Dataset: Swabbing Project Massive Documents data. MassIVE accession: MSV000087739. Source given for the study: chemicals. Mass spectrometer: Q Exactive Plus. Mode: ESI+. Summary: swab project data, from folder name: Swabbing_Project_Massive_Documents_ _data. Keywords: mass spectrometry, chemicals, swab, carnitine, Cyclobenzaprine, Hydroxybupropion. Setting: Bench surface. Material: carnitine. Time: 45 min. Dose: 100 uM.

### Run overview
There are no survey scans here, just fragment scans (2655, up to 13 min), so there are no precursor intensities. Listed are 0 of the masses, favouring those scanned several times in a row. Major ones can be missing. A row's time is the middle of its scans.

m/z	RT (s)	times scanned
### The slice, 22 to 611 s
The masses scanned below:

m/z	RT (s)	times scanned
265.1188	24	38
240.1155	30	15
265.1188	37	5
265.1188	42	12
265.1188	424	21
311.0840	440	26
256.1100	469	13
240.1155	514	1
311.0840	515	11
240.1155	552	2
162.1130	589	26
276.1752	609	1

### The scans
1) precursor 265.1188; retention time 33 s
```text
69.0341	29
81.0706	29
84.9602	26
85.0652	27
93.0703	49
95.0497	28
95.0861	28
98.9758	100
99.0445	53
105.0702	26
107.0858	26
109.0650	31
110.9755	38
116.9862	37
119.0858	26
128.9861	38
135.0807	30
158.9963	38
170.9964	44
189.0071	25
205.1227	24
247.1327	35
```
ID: Ion formula C13H17N2O4+; adduct and structure open. A better scan would help confirm this. Estimated probability 0.91.
Fragment ions:
  69.0341 C4H5O+
  81.0706 C6H9+
  85.0652 C5H9O+
  93.0703 C7H9+
  95.0497 C6H7O+
  95.0861 C7H11+
  99.0445 C5H7O2+
  105.0702 C8H9+
  107.0858 C8H11+
  109.0650 C7H9O+
  119.0858 C9H11+
  135.0807 C9H11O+

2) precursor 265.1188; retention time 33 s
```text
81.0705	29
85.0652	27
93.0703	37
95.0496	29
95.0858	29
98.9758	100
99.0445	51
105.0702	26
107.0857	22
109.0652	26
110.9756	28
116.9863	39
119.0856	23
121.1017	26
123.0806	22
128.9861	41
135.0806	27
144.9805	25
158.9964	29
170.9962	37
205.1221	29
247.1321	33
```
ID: Ion formula C13H17N2O4+; adduct and structure open. A better scan would help confirm this. Estimated probability 0.91.
Fragment ions:
  81.0705 C6H9+
  85.0652 C5H9O+
  93.0703 C7H9+
  95.0496 C6H7O+
  95.0858 C7H11+
  99.0445 C5H7O2+
  105.0702 C8H9+
  107.0857 C8H11+
  109.0652 C7H9O+
  119.0856 C9H11+
  121.1017 C9H13+
  123.0806 C8H11O+
  135.0806 C9H11O+

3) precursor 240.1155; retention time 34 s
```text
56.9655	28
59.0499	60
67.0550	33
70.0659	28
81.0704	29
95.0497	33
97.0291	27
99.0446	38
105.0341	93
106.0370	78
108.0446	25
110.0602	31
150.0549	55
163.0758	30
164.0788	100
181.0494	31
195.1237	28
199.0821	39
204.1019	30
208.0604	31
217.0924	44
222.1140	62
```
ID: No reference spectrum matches. No confident formula. Small ions: 81.0704 C6H9+, 70.0659 C4H8N+, 67.0550 C5H7+, 59.0499 C3H7O+. Commonly read as 70.0659 (proline immonium), though other structures fit.

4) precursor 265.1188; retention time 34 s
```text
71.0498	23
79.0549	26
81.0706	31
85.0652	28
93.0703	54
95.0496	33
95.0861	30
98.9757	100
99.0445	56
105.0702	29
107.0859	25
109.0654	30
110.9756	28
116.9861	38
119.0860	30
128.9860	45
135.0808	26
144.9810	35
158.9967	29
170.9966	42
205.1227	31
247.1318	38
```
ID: Ion formula C13H17N2O4+; adduct and structure open. A better scan would help confirm this. Estimated probability 0.91.
Fragment ions:
  71.0498 C4H7O+
  79.0549 C6H7+
  81.0706 C6H9+
  85.0652 C5H9O+
  93.0703 C7H9+
  95.0496 C6H7O+
  95.0861 C7H11+
  99.0445 C5H7O2+
  105.0702 C8H9+
  107.0859 C8H11+
  109.0654 C7H9O+
  119.0860 C9H11+
  135.0808 C9H11O+

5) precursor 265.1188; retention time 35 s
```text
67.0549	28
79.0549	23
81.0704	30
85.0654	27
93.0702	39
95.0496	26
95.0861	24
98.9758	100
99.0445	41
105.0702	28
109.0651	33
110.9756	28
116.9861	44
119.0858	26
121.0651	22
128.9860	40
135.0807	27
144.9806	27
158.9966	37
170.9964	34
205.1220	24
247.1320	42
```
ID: Ion formula C13H17N2O4+; adduct and structure open. A better scan would help confirm this. Estimated probability 0.91.
Fragment ions:
  67.0549 C5H7+
  79.0549 C6H7+
  81.0704 C6H9+
  85.0654 C5H9O+
  93.0702 C7H9+
  95.0496 C6H7O+
  95.0861 C7H11+
  99.0445 C5H7O2+
  105.0702 C8H9+
  109.0651 C7H9O+
  119.0858 C9H11+
  121.0651 C8H9O+
  135.0807 C9H11O+

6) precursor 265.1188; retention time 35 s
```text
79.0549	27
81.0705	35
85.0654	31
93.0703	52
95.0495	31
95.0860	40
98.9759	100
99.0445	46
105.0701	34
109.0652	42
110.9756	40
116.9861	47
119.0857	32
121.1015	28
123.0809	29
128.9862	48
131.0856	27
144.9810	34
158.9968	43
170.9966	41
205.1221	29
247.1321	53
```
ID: Ion formula C13H17N2O4+; adduct and structure open. A better scan would help confirm this. Estimated probability 0.91.
Fragment ions:
  79.0549 C6H7+
  81.0705 C6H9+
  85.0654 C5H9O+
  93.0703 C7H9+
  95.0495 C6H7O+
  95.0860 C7H11+
  99.0445 C5H7O2+
  105.0701 C8H9+
  109.0652 C7H9O+
  119.0857 C9H11+
  121.1015 C9H13+
  123.0809 C8H11O+
  131.0856 C10H11+

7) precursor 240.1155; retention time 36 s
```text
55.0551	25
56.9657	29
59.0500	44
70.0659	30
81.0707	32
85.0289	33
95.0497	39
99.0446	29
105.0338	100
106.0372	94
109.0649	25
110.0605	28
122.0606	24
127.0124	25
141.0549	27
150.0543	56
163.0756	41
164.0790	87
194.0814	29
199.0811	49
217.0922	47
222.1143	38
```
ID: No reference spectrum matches. No confident formula. Small ions: 122.0606 C7H8NO+, 95.0497 C6H7O+, 81.0707 C6H9+, 70.0659 C4H8N+, 59.0500 C3H7O+, 55.0551 C4H7+. Commonly read as 70.0659 (proline immonium), though other structures fit.

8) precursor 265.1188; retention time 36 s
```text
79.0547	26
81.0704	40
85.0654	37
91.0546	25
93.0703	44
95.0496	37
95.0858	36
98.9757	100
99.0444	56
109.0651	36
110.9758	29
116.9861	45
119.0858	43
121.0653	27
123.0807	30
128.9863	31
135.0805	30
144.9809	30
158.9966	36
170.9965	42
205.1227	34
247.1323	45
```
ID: Ion formula C13H17N2O4+; adduct and structure open. A better scan would help confirm this. Estimated probability 0.91.
Fragment ions:
  79.0547 C6H7+
  81.0704 C6H9+
  85.0654 C5H9O+
  91.0546 C7H7+
  93.0703 C7H9+
  95.0496 C6H7O+
  95.0858 C7H11+
  99.0444 C5H7O2+
  109.0651 C7H9O+
  119.0858 C9H11+
  121.0653 C8H9O+
  123.0807 C8H11O+
  135.0805 C9H11O+

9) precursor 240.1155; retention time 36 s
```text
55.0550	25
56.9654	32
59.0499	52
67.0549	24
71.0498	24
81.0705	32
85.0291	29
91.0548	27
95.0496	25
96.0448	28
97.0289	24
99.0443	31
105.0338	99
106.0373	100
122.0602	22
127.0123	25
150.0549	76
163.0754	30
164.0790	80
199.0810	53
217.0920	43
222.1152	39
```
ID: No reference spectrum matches. No confident formula. Small ions: 91.0548 C7H7+, 81.0705 C6H9+, 71.0498 C4H7O+, 67.0549 C5H7+, 59.0499 C3H7O+, 55.0550 C4H7+. Commonly read as 91.0548 (benzyl or tropylium), though other structures fit.

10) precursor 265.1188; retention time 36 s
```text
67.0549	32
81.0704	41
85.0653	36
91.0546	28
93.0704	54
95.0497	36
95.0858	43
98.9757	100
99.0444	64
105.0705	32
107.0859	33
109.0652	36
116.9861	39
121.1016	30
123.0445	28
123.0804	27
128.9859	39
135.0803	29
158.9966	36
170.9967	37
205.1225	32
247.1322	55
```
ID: Ion formula C13H17N2O4+; adduct and structure open. A better scan would help confirm this. Estimated probability 0.91.
Fragment ions:
  67.0549 C5H7+
  81.0704 C6H9+
  85.0653 C5H9O+
  91.0546 C7H7+
  93.0704 C7H9+
  95.0497 C6H7O+
  95.0858 C7H11+
  99.0444 C5H7O2+
  105.0705 C8H9+
  107.0859 C8H11+
  109.0652 C7H9O+
  121.1016 C9H13+
  123.0445 C7H7O2+
  123.0804 C8H11O+
  135.0803 C9H11O+

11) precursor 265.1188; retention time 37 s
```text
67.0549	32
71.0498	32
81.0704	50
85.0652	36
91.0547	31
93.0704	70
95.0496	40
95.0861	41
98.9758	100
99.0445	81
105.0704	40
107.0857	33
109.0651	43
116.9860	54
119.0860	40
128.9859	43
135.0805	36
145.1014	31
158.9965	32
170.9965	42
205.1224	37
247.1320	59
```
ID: Ion formula C13H17N2O4+; adduct and structure open. A better scan would help confirm this. Estimated probability 0.91.
Fragment ions:
  67.0549 C5H7+
  71.0498 C4H7O+
  81.0704 C6H9+
  85.0652 C5H9O+
  91.0547 C7H7+
  93.0704 C7H9+
  95.0496 C6H7O+
  95.0861 C7H11+
  99.0445 C5H7O2+
  105.0704 C8H9+
  107.0857 C8H11+
  109.0651 C7H9O+
  119.0860 C9H11+
  135.0805 C9H11O+
  145.1014 C11H13+

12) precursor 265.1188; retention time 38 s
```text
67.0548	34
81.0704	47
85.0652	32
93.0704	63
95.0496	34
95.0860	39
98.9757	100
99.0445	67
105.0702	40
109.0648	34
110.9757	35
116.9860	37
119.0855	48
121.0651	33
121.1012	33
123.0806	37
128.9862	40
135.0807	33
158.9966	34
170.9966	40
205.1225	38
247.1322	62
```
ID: Ion formula C13H17N2O4+; adduct and structure open. A better scan would help confirm this. Estimated probability 0.91.
Fragment ions:
  67.0548 C5H7+
  81.0704 C6H9+
  85.0652 C5H9O+
  93.0704 C7H9+
  95.0496 C6H7O+
  95.0860 C7H11+
  99.0445 C5H7O2+
  105.0702 C8H9+
  109.0648 C7H9O+
  119.0855 C9H11+
  121.0651 C8H9O+
  121.1012 C9H13+
  123.0806 C8H11O+
  135.0807 C9H11O+

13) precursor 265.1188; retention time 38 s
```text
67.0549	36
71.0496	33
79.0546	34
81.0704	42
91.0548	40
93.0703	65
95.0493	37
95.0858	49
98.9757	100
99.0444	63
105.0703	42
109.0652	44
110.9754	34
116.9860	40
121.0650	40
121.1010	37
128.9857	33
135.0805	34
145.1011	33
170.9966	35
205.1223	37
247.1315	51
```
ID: Ion formula C13H17N2O4+; adduct and structure open. A better scan would help confirm this. Estimated probability 0.91.
Fragment ions:
  67.0549 C5H7+
  71.0496 C4H7O+
  79.0546 C6H7+
  81.0704 C6H9+
  91.0548 C7H7+
  93.0703 C7H9+
  95.0493 C6H7O+
  95.0858 C7H11+
  99.0444 C5H7O2+
  105.0703 C8H9+
  109.0652 C7H9O+
  121.0650 C8H9O+
  121.1010 C9H13+
  135.0805 C9H11O+
  145.1011 C11H13+

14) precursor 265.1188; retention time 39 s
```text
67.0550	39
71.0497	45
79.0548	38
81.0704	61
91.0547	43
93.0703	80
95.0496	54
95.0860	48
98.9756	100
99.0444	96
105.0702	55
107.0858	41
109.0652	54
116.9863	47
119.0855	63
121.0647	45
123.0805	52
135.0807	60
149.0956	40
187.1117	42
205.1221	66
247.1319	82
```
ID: Ion formula C13H17N2O4+; adduct and structure open. A better scan would help confirm this. Estimated probability 0.91.
Fragment ions:
  67.0550 C5H7+
  71.0497 C4H7O+
  79.0548 C6H7+
  81.0704 C6H9+
  91.0547 C7H7+
  93.0703 C7H9+
  95.0496 C6H7O+
  95.0860 C7H11+
  99.0444 C5H7O2+
  105.0702 C8H9+
  107.0858 C8H11+
  109.0652 C7H9O+
  119.0855 C9H11+
  121.0647 C8H9O+
  123.0805 C8H11O+
  135.0807 C9H11O+
  149.0956 C10H13O+

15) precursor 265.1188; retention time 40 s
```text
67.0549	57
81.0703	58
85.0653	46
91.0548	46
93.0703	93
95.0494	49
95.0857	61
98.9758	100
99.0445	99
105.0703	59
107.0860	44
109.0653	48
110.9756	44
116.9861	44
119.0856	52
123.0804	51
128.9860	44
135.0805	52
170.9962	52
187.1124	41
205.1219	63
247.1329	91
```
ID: Ion formula C13H17N2O4+; adduct and structure open. A better scan would help confirm this. Estimated probability 0.91.
Fragment ions:
  67.0549 C5H7+
  81.0703 C6H9+
  85.0653 C5H9O+
  91.0548 C7H7+
  93.0703 C7H9+
  95.0494 C6H7O+
  95.0857 C7H11+
  99.0445 C5H7O2+
  105.0703 C8H9+
  107.0860 C8H11+
  109.0653 C7H9O+
  119.0856 C9H11+
  123.0804 C8H11O+
  135.0805 C9H11O+

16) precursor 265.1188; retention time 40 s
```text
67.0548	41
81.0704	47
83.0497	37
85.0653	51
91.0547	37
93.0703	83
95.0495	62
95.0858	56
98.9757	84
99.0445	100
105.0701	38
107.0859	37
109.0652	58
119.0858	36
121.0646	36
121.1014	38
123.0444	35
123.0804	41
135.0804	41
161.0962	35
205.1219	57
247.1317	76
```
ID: Ion formula C13H17N2O4+; adduct and structure open. A better scan would help confirm this. Estimated probability 0.91.
Fragment ions:
  67.0548 C5H7+
  81.0704 C6H9+
  83.0497 C5H7O+
  85.0653 C5H9O+
  91.0547 C7H7+
  93.0703 C7H9+
  95.0495 C6H7O+
  95.0858 C7H11+
  99.0445 C5H7O2+
  105.0701 C8H9+
  107.0859 C8H11+
  109.0652 C7H9O+
  119.0858 C9H11+
  121.0646 C8H9O+
  121.1014 C9H13+
  123.0444 C7H7O2+
  123.0804 C8H11O+
  135.0804 C9H11O+
  161.0962 C11H13O+

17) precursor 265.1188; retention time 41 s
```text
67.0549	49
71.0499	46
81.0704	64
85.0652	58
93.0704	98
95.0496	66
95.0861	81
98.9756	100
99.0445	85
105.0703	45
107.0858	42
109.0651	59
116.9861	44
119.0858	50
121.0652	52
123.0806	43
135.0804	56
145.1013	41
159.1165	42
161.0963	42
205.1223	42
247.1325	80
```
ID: Ion formula C13H17N2O4+; adduct and structure open. A better scan would help confirm this. Estimated probability 0.91.
Fragment ions:
  67.0549 C5H7+
  71.0499 C4H7O+
  81.0704 C6H9+
  85.0652 C5H9O+
  93.0704 C7H9+
  95.0496 C6H7O+
  95.0861 C7H11+
  99.0445 C5H7O2+
  105.0703 C8H9+
  107.0858 C8H11+
  109.0651 C7H9O+
  119.0858 C9H11+
  121.0652 C8H9O+
  123.0806 C8H11O+
  135.0804 C9H11O+
  145.1013 C11H13+
  159.1165 C12H15+
  161.0963 C11H13O+

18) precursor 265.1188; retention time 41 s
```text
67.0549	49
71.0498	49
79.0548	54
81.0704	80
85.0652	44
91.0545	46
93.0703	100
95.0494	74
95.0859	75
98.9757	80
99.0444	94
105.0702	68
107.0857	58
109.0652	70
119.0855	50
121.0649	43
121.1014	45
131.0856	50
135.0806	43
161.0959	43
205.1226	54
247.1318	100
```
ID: Ion formula C13H17N2O4+; adduct and structure open. A better scan would help confirm this. Estimated probability 0.91.
Fragment ions:
  67.0549 C5H7+
  71.0498 C4H7O+
  79.0548 C6H7+
  81.0704 C6H9+
  85.0652 C5H9O+
  91.0545 C7H7+
  93.0703 C7H9+
  95.0494 C6H7O+
  95.0859 C7H11+
  99.0444 C5H7O2+
  105.0702 C8H9+
  107.0857 C8H11+
  109.0652 C7H9O+
  119.0855 C9H11+
  121.0649 C8H9O+
  121.1014 C9H13+
  131.0856 C10H11+
  135.0806 C9H11O+
  161.0959 C11H13O+

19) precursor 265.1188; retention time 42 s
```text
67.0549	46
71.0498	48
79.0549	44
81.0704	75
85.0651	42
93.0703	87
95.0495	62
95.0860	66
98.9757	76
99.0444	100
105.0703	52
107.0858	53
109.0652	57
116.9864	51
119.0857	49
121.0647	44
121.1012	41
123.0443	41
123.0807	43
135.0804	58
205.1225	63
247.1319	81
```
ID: Ion formula C13H17N2O4+; adduct and structure open. A better scan would help confirm this. Estimated probability 0.91.
Fragment ions:
  67.0549 C5H7+
  71.0498 C4H7O+
  79.0549 C6H7+
  81.0704 C6H9+
  85.0651 C5H9O+
  93.0703 C7H9+
  95.0495 C6H7O+
  95.0860 C7H11+
  99.0444 C5H7O2+
  105.0703 C8H9+
  107.0858 C8H11+
  109.0652 C7H9O+
  119.0857 C9H11+
  121.0647 C8H9O+
  121.1012 C9H13+
  123.0443 C7H7O2+
  123.0807 C8H11O+
  135.0804 C9H11O+

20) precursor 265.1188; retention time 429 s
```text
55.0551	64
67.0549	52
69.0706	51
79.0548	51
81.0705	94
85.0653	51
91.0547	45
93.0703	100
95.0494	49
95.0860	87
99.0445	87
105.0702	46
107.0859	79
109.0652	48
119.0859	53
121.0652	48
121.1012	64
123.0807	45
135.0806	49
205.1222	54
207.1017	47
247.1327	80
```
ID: Ion formula C13H17N2O4+; adduct and structure open. A better scan would help confirm this. Estimated probability 0.93.
Fragment ions:
  55.0551 C4H7+
  67.0549 C5H7+
  69.0706 C5H9+
  79.0548 C6H7+
  81.0705 C6H9+
  85.0653 C5H9O+
  91.0547 C7H7+
  93.0703 C7H9+
  95.0494 C6H7O+
  95.0860 C7H11+
  99.0445 C5H7O2+
  105.0702 C8H9+
  107.0859 C8H11+
  109.0652 C7H9O+
  119.0859 C9H11+
  121.0652 C8H9O+
  121.1012 C9H13+
  123.0807 C8H11O+
  135.0806 C9H11O+
  207.1017 C12H15O3+ loss of CH2N2O

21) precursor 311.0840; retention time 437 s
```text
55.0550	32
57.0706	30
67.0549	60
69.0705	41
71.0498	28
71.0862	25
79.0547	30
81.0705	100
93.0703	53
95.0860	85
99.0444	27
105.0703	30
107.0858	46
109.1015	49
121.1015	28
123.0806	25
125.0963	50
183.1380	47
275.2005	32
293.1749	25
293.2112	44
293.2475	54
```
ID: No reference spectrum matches. Tentative formulas, best first: C19H16ClO2+, score 0.40; C18H16O3P+, score 0.36. Small ions: 109.1015 C8H13+, 107.0858 C8H11+, 105.0703 C8H9+, 95.0860 C7H11+, 93.0703 C7H9+, 81.0705 C6H9+, 79.0547 C6H7+, 71.0862 C5H11+, 71.0498 C4H7O+, 69.0705 C5H9+, 67.0549 C5H7+, 57.0706 C4H9+, 55.0550 C4H7+.

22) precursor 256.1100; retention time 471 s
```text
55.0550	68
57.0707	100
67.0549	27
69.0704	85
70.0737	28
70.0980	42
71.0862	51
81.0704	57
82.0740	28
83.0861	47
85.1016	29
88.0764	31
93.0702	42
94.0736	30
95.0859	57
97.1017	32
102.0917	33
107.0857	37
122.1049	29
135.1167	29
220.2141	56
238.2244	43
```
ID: C13H19ClNO2+; most likely C13H18ClNO2 as [M+H]+. No structure assigned. A better scan would help confirm this. Estimated probability 0.76.
Fragment ions:
  55.0550 C4H7+
  57.0707 C4H9+
  67.0549 C5H7+
  69.0704 C5H9+
  71.0862 C5H11+
  81.0704 C6H9+
  83.0861 C6H11+
  85.1016 C6H13+
  88.0764 C4H10NO+
  93.0702 C7H9+
  95.0859 C7H11+
  97.1017 C7H13+
  102.0917 C5H12NO+
  107.0857 C8H11+
  135.1167 C10H15+

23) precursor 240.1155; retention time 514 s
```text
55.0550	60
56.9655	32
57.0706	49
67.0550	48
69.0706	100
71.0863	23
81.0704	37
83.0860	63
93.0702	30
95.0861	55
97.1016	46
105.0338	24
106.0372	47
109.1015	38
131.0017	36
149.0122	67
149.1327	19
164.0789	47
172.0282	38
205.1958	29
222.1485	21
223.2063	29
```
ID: Best ion formula, uncertain: C13H19ClNO+. A better scan would help confirm this. Estimated probability 0.74.
Fragment ions:
  55.0550 C4H7+
  57.0706 C4H9+
  67.0550 C5H7+
  69.0706 C5H9+
  71.0863 C5H11+
  81.0704 C6H9+
  83.0860 C6H11+
  93.0702 C7H9+
  95.0861 C7H11+
  97.1016 C7H13+
  105.0338 C7H5O+
  109.1015 C8H13+
  149.1327 C11H17+ loss of C2H2ClNO

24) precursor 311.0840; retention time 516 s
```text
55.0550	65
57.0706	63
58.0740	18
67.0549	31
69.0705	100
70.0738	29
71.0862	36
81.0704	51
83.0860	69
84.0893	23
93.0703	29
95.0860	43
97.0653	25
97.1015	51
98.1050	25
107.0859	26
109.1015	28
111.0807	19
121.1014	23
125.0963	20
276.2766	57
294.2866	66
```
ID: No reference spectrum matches. No confident formula. Small ions: 109.1015 C8H13+, 107.0859 C8H11+, 97.1015 C7H13+, 95.0860 C7H11+, 93.0703 C7H9+, 83.0860 C6H11+, 81.0704 C6H9+, 71.0862 C5H11+, 69.0705 C5H9+, 67.0549 C5H7+, 57.0706 C4H9+, 55.0550 C4H7+.

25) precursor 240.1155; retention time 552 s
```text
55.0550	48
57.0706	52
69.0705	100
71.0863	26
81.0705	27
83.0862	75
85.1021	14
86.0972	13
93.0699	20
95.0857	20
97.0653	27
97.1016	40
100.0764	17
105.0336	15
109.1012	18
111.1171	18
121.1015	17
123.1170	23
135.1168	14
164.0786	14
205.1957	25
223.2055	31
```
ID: Best ion formula, uncertain: C13H19ClNO+. Estimated probability 0.53.
Fragment ions:
  55.0550 C4H7+
  57.0706 C4H9+
  69.0705 C5H9+
  71.0863 C5H11+
  81.0705 C6H9+
  83.0862 C6H11+
  85.1021 C6H13+
  86.0972 C5H12N+
  93.0699 C7H9+
  95.0857 C7H11+
  97.0653 C6H9O+
  97.1016 C7H13+
  100.0764 C5H10NO+
  105.0336 C7H5O+
  109.1012 C8H13+
  111.1171 C8H15+
  121.1015 C9H13+
  123.1170 C9H15+
  135.1168 C10H15+

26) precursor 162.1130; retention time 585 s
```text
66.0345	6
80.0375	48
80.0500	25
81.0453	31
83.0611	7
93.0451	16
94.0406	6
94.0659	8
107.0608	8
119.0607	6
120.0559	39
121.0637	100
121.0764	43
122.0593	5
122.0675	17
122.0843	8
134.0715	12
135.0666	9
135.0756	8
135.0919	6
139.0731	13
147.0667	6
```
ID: Ion formula C7H16NO3+; adduct and structure open. A better scan would help confirm this. Much of the strong signal is not assigned to this ion.

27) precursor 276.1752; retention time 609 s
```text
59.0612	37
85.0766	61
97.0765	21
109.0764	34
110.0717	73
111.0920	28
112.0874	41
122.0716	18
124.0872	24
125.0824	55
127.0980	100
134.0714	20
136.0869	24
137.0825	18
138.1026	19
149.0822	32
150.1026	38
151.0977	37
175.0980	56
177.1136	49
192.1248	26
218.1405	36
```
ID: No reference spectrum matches. No confident formula. Small ions: 111.0920 C6H11N2+, 97.0765 C5H9N2+, 85.0766 C4H9N2+, 59.0612 C2H7N2+.

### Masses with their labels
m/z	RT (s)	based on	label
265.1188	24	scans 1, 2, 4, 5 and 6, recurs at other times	probably C13H17N2O4+ (perhaps background, or a peak's tail)
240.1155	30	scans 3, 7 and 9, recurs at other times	unassigned (perhaps background, or a peak's tail)
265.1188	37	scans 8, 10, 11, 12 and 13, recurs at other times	probably C13H17N2O4+ (perhaps background, or a peak's tail)
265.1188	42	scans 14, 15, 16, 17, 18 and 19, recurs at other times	probably C13H17N2O4+ (perhaps background, or a peak's tail)
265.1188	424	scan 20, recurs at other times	probably C13H17N2O4+ (perhaps background, or a peak's tail)
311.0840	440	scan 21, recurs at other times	unassigned (perhaps background, or a peak's tail)
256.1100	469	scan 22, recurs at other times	probably C13H18ClNO2 [M+H]+ (perhaps background, or a peak's tail)
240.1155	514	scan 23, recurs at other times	tentatively C13H19ClNO+ (perhaps background, or a peak's tail)
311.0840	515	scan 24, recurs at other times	unassigned (perhaps background, or a peak's tail)
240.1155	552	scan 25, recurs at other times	tentatively C13H19ClNO+ (perhaps background, or a peak's tail)
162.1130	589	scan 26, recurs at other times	probably C7H16NO3+ (the spectrum may be mixed) (perhaps background, or a peak's tail)
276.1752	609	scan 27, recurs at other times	unassigned (perhaps background, or a peak's tail)